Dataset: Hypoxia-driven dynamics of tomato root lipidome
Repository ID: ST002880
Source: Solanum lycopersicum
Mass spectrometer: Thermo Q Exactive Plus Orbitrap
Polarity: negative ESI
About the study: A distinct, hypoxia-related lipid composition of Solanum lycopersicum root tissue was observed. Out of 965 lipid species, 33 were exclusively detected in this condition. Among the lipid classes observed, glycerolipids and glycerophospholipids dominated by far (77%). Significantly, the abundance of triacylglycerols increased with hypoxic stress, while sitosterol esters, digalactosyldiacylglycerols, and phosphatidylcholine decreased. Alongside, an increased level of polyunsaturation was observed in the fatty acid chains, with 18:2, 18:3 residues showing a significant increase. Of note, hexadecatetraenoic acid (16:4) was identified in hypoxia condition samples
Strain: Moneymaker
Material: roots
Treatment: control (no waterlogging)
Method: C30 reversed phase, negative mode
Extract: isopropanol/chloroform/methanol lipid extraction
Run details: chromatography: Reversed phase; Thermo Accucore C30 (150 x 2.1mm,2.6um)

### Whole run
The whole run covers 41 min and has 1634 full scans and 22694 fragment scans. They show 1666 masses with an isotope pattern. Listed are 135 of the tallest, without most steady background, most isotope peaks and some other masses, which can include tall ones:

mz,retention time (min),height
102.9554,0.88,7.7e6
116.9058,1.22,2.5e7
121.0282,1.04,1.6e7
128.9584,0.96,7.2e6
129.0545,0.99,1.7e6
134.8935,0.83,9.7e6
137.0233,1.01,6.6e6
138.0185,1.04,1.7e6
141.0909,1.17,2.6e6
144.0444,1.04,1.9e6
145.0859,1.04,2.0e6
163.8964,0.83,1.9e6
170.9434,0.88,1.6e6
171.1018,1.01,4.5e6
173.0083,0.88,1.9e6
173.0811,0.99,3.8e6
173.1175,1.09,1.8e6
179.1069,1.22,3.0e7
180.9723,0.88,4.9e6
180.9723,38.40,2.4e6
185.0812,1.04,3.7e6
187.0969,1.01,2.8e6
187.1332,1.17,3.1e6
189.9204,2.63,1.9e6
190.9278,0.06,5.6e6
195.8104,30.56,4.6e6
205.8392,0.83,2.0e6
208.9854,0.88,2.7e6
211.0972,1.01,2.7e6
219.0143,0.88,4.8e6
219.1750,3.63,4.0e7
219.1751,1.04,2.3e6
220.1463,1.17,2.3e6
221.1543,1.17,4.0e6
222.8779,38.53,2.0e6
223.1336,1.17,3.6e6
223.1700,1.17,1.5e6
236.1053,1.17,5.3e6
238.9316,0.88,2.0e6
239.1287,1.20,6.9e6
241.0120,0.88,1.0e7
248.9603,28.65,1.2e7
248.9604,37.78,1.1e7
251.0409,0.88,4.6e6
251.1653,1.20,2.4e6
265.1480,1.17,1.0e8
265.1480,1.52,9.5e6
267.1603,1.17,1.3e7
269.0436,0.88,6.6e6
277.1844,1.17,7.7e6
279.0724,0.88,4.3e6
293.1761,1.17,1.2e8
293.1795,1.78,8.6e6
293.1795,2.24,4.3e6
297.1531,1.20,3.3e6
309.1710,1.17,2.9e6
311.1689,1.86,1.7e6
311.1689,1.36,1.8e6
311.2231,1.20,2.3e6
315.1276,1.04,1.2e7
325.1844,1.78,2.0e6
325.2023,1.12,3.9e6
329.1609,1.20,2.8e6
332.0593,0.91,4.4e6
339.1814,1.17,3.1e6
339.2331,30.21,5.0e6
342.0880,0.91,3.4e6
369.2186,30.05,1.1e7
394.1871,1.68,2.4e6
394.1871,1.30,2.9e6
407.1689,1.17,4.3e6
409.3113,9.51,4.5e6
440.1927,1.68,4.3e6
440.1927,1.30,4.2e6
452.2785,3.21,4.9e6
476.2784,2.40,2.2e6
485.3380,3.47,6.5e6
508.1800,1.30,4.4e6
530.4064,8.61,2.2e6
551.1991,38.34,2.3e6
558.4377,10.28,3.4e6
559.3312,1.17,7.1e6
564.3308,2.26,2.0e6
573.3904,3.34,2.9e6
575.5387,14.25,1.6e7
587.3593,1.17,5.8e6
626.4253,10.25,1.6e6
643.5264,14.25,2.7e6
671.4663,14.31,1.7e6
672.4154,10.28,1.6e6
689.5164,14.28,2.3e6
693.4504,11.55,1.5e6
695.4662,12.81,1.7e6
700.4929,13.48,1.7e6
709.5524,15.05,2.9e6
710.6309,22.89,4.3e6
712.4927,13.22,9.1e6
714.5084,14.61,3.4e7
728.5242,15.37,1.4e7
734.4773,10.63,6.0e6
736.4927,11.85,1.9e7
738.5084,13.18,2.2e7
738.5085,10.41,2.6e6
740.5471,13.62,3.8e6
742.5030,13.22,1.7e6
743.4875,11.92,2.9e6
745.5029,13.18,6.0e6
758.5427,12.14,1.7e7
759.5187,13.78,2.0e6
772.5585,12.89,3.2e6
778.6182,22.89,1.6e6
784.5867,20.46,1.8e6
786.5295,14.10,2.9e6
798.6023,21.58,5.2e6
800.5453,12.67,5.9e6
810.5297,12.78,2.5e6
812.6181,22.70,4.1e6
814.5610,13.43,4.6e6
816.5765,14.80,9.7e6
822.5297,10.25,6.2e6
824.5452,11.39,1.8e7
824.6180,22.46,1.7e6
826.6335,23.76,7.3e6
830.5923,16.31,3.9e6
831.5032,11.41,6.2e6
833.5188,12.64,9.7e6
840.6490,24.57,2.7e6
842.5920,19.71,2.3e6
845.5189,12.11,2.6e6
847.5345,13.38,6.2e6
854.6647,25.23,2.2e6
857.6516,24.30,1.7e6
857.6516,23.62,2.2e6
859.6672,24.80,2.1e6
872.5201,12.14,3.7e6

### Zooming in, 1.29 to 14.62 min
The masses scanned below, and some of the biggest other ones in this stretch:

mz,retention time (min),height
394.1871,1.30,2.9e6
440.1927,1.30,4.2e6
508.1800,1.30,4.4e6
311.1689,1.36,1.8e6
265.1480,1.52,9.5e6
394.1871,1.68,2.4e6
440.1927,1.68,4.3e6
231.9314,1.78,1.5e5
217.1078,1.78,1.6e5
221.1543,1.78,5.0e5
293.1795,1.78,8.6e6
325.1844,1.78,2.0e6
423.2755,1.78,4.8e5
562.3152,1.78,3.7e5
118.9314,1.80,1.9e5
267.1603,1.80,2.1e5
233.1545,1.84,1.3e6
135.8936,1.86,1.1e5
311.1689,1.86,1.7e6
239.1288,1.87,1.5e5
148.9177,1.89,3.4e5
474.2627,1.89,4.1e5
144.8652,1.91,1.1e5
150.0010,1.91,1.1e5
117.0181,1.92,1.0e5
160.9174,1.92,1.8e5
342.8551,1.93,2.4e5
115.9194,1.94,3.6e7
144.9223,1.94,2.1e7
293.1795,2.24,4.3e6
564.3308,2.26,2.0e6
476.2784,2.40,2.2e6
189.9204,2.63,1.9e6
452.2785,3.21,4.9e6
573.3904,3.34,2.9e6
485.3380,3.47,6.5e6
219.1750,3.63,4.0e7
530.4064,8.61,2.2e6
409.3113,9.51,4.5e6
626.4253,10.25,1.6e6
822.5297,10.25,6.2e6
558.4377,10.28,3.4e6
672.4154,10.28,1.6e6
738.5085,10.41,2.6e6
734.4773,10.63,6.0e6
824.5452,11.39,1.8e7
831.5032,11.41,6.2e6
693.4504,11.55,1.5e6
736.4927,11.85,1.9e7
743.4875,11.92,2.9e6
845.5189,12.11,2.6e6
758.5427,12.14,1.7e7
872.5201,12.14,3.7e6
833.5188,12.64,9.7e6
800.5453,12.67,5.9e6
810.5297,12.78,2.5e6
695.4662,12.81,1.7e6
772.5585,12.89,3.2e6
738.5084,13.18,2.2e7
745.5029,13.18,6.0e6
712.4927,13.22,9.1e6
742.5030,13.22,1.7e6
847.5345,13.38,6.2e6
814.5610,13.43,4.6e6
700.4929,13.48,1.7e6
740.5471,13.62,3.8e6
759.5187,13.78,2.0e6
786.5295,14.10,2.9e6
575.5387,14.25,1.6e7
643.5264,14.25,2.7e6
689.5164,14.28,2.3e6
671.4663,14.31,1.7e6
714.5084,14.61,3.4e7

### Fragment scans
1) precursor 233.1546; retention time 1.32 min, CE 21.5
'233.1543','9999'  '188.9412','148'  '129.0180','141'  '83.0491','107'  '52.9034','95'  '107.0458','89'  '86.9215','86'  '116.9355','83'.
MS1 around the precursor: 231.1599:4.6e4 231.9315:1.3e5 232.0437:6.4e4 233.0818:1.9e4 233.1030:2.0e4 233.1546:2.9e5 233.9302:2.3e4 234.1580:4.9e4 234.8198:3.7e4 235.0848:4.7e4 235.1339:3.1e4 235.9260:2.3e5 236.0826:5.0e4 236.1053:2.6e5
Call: Tentative composition C15H21O2-. Another ion of the same compound would help confirm this.

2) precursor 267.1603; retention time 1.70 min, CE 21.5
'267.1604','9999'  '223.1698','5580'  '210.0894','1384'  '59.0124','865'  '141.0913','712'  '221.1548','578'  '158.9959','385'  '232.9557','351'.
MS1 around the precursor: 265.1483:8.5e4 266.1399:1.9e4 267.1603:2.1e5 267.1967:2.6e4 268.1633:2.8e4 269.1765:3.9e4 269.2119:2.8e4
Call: The ion is C15H23O4-.
Peak assignments:
m/z 141.0913 C8H13O2-
m/z 210.0894 C11H14O4-•
m/z 221.1548 C14H21O2- (loss of CH2O2)
m/z 223.1698 C14H23O2- (loss of CO2)
m/z 267.1604 C15H23O4- precursor

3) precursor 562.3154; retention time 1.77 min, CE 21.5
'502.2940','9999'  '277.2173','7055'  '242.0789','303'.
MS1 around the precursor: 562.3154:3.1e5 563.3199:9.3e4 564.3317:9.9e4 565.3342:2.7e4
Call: lysophosphatidylcholine; LPC 18:3; C26H48NO7P; [M+HCOO]-. The chain is known only by its carbons and double bonds.
Peak assignments:
m/z 277.2173 C18H29O2-
m/z 502.2940 C25H45NO7P- (loss of C2H4O2)

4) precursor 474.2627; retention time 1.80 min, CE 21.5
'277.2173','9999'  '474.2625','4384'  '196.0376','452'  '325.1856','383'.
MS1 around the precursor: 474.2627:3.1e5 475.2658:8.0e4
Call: lysophosphatidylethanolamine; LPE 18:3; C23H42NO7P; [M-H]-.
Peak assignments:
m/z 196.0376 C5H11NO5P-
m/z 277.2173 C18H29O2-
m/z 474.2625 C23H41NO7P- precursor

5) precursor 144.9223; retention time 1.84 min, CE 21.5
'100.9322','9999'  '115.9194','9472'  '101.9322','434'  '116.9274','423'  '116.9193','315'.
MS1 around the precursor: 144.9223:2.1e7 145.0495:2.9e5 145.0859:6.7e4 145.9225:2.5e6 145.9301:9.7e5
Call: Likely inorganic or metal-containing ion.

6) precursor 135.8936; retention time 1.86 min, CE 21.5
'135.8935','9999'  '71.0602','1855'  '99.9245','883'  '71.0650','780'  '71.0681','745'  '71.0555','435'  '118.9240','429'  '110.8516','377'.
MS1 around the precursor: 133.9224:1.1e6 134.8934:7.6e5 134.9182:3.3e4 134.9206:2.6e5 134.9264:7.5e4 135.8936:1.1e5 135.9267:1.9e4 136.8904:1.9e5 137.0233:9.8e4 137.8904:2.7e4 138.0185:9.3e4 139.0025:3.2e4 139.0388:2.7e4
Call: Likely inorganic or metal-containing ion. A better scan would help confirm this.

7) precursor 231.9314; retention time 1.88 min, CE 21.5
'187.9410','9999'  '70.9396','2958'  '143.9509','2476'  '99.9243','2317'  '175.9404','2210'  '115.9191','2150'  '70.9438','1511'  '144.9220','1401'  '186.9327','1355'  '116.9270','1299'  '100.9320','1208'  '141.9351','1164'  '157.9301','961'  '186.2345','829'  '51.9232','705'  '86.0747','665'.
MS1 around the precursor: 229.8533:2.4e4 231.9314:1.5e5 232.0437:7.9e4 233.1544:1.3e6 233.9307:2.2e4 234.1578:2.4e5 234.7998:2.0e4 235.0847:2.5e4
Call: Likely inorganic or metal-containing ion.

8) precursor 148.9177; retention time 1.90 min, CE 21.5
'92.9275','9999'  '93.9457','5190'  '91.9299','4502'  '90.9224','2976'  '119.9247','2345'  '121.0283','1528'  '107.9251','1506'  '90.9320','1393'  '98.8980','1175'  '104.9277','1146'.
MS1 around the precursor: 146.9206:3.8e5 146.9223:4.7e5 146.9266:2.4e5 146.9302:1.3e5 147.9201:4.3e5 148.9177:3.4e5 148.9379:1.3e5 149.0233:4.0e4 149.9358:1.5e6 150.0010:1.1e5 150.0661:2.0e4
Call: Likely inorganic or metal-containing ion.

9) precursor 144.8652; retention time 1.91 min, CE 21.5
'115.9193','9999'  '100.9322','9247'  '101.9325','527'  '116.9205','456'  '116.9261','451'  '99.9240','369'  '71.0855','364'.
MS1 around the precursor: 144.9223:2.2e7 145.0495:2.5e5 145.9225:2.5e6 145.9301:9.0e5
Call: Likely inorganic or metal-containing ion. The spectrum may be mixed.

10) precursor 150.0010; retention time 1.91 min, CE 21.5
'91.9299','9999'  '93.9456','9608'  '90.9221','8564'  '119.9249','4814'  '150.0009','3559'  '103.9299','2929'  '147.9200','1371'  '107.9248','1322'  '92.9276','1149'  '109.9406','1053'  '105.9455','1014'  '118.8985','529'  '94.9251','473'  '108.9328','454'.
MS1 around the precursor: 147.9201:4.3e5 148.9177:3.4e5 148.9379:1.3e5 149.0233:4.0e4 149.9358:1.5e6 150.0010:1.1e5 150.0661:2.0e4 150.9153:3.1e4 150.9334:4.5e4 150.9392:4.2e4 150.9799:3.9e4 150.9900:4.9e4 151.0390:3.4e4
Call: Likely inorganic or metal-containing ion. The spectrum may be mixed.

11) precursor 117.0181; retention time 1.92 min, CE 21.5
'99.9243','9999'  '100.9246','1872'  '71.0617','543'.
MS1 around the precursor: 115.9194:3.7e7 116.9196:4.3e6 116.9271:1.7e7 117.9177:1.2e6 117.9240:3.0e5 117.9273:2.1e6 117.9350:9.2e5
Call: Likely inorganic or metal-containing ion. A better scan would help confirm this. The spectrum may be mixed.

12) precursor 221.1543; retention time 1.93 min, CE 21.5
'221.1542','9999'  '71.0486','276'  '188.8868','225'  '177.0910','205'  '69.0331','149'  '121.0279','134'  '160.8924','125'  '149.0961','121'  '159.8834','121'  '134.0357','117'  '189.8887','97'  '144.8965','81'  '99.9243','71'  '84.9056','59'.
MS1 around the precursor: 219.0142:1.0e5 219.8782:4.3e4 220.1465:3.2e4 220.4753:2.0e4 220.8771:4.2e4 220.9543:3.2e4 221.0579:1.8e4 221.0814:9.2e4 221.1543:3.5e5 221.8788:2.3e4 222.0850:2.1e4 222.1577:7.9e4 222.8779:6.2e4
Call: Tentative composition C14H21O2-. A better scan would help confirm this.

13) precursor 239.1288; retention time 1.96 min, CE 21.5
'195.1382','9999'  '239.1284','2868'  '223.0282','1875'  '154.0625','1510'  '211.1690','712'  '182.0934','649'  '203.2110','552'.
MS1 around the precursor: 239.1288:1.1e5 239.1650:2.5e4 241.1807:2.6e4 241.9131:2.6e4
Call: Tentative composition C13H19O4-. A better scan would help confirm this.
Peak assignments:
m/z 154.0625 C8H10O3-•
m/z 195.1382 C12H19O2- (loss of CO2)
m/z 239.1284 C13H19O4- precursor

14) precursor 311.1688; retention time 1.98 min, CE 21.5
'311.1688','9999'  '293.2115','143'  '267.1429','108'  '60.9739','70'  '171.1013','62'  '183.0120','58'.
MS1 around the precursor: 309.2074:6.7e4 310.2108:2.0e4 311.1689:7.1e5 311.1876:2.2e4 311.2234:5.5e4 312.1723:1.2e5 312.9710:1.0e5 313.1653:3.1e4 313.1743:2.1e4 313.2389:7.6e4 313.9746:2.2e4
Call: Likely formula C17H28O3S ([M-H]-, ion C17H27O3S-).

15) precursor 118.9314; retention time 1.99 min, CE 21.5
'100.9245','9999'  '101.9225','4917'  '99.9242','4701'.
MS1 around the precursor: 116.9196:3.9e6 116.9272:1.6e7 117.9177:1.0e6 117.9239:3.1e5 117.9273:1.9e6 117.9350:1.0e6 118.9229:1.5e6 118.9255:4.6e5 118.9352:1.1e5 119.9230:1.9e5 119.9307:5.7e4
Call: Likely inorganic or metal-containing ion. The spectrum may be mixed.

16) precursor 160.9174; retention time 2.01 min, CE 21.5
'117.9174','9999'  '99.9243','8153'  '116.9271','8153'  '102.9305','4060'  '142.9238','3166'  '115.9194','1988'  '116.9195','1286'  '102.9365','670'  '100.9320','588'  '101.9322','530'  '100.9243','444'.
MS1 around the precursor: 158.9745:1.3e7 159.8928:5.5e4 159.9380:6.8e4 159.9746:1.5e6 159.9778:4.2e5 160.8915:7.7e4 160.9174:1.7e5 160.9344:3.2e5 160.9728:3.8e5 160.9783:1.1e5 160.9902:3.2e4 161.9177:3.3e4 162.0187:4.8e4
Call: Likely inorganic or metal-containing ion. The spectrum may be mixed.

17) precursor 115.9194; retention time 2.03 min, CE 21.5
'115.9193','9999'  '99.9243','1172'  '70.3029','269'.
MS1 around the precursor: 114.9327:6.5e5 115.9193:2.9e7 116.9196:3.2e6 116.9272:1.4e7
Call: Likely inorganic or metal-containing ion. A better scan would help confirm this.

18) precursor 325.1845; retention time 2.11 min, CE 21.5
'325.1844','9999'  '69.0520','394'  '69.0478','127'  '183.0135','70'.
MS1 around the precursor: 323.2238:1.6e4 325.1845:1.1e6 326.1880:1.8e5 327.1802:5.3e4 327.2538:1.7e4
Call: The ion is C18H29O3S-. A better scan would help confirm this.

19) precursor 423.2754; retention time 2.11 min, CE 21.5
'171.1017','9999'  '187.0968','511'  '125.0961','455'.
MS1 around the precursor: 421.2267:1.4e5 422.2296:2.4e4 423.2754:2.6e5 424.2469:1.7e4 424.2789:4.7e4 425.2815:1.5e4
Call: Tentative composition C24H39O6-. A better scan would help confirm this.
Peak assignments:
m/z 171.1017 C9H15O3-
m/z 187.0968 C9H15O4-

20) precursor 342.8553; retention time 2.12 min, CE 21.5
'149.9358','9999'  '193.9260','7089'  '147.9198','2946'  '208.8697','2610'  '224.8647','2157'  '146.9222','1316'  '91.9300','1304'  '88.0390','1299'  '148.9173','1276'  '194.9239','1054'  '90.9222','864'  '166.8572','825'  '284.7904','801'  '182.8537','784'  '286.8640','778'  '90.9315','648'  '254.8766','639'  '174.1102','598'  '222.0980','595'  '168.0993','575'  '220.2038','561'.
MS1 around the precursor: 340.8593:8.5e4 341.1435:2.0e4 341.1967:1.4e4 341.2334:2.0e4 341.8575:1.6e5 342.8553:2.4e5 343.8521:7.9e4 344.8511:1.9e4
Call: Likely inorganic or metal-containing ion.

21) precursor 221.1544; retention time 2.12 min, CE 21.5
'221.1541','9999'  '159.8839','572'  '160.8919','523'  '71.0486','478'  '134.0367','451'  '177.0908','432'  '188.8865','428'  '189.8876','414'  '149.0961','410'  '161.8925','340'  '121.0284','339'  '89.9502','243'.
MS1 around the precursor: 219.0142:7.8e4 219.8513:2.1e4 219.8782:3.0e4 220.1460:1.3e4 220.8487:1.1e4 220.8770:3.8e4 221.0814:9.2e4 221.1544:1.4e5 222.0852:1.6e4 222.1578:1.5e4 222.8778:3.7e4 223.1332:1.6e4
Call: Likely inorganic or metal-containing ion. A better scan would help confirm this.

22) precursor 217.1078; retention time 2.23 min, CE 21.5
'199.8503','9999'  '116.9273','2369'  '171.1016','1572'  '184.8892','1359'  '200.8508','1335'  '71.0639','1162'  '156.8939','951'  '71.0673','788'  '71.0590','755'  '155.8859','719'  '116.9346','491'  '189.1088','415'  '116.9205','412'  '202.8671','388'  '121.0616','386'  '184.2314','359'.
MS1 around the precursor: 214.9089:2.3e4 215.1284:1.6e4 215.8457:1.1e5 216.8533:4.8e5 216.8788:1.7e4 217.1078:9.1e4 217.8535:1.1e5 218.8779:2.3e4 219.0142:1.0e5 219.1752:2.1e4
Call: Tentative composition C10H17O5-. The call may need more than this one scan. The spectrum may be mixed.

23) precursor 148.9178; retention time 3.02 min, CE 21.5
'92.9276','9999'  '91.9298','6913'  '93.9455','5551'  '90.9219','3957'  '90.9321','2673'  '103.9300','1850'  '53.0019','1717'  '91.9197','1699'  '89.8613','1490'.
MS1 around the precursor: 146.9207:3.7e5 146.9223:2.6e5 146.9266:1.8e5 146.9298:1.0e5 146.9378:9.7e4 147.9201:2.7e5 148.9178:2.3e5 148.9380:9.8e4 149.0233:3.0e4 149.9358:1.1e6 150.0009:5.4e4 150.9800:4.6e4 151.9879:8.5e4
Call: Likely inorganic or metal-containing ion.

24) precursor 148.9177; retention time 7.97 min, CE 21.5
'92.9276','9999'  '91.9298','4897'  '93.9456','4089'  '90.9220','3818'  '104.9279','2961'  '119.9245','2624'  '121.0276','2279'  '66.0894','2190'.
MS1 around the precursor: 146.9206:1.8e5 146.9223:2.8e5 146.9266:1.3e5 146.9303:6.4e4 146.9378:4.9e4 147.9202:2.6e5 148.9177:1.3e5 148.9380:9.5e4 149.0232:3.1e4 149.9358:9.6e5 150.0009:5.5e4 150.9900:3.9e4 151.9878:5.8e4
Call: Likely inorganic or metal-containing ion.

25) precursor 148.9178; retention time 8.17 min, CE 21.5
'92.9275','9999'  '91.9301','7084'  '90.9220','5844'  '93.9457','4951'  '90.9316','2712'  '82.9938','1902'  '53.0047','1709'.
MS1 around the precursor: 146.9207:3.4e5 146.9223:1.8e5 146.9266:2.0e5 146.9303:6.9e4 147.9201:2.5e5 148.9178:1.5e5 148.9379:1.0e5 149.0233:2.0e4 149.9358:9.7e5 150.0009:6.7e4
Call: Likely inorganic or metal-containing ion.

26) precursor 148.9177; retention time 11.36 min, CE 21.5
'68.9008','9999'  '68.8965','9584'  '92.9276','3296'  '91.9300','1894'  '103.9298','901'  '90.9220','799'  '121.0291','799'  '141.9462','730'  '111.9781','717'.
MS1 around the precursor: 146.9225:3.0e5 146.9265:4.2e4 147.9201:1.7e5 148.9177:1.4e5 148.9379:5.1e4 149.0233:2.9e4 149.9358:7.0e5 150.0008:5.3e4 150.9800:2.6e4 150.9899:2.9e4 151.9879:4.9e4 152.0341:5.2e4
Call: Likely inorganic or metal-containing ion.

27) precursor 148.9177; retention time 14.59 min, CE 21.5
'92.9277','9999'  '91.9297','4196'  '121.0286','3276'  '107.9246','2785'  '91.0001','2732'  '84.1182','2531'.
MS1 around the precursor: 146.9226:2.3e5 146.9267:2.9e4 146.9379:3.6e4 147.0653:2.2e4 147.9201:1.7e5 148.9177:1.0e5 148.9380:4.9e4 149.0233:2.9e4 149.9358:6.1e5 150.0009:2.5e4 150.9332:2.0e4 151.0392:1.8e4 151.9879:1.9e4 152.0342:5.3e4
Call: Likely inorganic or metal-containing ion.

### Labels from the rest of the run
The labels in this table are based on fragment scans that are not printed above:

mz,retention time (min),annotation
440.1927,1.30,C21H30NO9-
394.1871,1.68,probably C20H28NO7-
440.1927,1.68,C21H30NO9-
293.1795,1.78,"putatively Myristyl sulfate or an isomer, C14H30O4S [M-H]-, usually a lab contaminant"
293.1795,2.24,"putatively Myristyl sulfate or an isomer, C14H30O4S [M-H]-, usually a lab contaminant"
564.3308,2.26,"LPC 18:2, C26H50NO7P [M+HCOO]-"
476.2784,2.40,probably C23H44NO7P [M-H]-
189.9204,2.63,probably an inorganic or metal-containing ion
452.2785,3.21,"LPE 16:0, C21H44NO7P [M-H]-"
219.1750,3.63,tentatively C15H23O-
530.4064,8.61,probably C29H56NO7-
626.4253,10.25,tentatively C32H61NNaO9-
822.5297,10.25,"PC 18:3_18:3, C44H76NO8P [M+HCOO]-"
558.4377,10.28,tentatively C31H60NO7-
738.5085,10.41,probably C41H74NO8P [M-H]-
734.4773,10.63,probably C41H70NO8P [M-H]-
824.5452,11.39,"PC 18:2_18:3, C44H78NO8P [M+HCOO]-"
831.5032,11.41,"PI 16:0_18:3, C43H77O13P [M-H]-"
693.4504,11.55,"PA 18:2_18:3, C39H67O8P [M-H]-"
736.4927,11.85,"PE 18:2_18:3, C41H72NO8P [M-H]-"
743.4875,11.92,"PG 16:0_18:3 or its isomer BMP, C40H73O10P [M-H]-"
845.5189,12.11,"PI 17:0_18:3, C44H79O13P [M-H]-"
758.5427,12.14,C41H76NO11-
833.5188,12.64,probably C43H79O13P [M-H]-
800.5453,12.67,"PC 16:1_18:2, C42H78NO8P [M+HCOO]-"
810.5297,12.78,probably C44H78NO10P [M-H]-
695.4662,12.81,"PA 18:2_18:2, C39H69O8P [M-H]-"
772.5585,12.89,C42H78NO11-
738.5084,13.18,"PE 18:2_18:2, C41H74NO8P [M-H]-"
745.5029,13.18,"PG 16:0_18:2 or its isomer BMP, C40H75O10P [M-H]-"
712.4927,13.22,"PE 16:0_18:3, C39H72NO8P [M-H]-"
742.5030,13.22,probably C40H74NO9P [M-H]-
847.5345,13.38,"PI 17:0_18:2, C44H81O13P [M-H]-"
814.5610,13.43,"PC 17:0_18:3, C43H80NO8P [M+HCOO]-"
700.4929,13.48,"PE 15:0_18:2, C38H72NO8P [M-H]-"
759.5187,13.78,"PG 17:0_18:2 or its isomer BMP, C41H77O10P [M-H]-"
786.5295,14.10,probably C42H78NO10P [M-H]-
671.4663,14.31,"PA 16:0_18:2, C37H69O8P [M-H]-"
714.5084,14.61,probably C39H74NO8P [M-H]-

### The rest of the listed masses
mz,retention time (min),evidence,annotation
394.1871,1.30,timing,probably [M-H]- of the molecule that gives 440.1927 (C20H29NO7)
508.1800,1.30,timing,probably [M+HCOO+HCOONa]- of the molecule that gives 440.1927 (C20H29NO7)
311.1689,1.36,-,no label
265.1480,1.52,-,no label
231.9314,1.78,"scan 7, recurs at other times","probably an inorganic or metal-containing ion (perhaps background, or a peak's tail)"
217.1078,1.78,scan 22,tentatively C10H17O5- (the spectrum may be mixed)
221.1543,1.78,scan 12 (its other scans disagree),tentatively C14H21O2-
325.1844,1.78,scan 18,probably C18H29O3S-
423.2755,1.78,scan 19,tentatively C24H39O6-
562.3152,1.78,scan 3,"LPC 18:3, C26H48NO7P [M+HCOO]-"
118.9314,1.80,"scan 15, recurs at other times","probably an inorganic or metal-containing ion (perhaps background, or a peak's tail)"
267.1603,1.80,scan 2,C15H23O4-
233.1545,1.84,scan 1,tentatively C15H21O2-
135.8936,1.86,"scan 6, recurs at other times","probably an inorganic or metal-containing ion (perhaps background, or a peak's tail)"
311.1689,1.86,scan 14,probably C17H28O3S [M-H]-
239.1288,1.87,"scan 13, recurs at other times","tentatively C13H19O4- (perhaps background, or a peak's tail)"
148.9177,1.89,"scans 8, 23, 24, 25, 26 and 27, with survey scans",probably an isotope peak of 146.9207
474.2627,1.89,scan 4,"LPE 18:3, C23H42NO7P [M-H]-"
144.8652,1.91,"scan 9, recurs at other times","probably an inorganic or metal-containing ion (perhaps background, or a peak's tail)"
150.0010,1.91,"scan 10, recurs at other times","probably an inorganic or metal-containing ion (perhaps background, or a peak's tail)"
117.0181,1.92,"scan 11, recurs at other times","probably an inorganic or metal-containing ion (perhaps background, or a peak's tail)"
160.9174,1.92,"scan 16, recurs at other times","probably an inorganic or metal-containing ion (perhaps background, or a peak's tail)"
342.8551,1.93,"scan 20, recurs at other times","probably an inorganic or metal-containing ion (perhaps background, or a peak's tail)"
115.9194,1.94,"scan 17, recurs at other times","probably an inorganic or metal-containing ion (perhaps background, or a peak's tail)"
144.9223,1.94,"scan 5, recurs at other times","probably an inorganic or metal-containing ion (perhaps background, or a peak's tail)"
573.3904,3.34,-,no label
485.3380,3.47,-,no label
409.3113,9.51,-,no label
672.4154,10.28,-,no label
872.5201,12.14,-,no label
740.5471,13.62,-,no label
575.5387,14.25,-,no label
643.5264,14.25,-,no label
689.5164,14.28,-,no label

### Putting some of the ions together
- At 1.30 min, 3 masses probably come from one molecule, C20H29NO7: 440.1927 [M+HCOO]-, 394.1871 [M-H]- and 508.1800 [M+HCOO+HCOONa]-.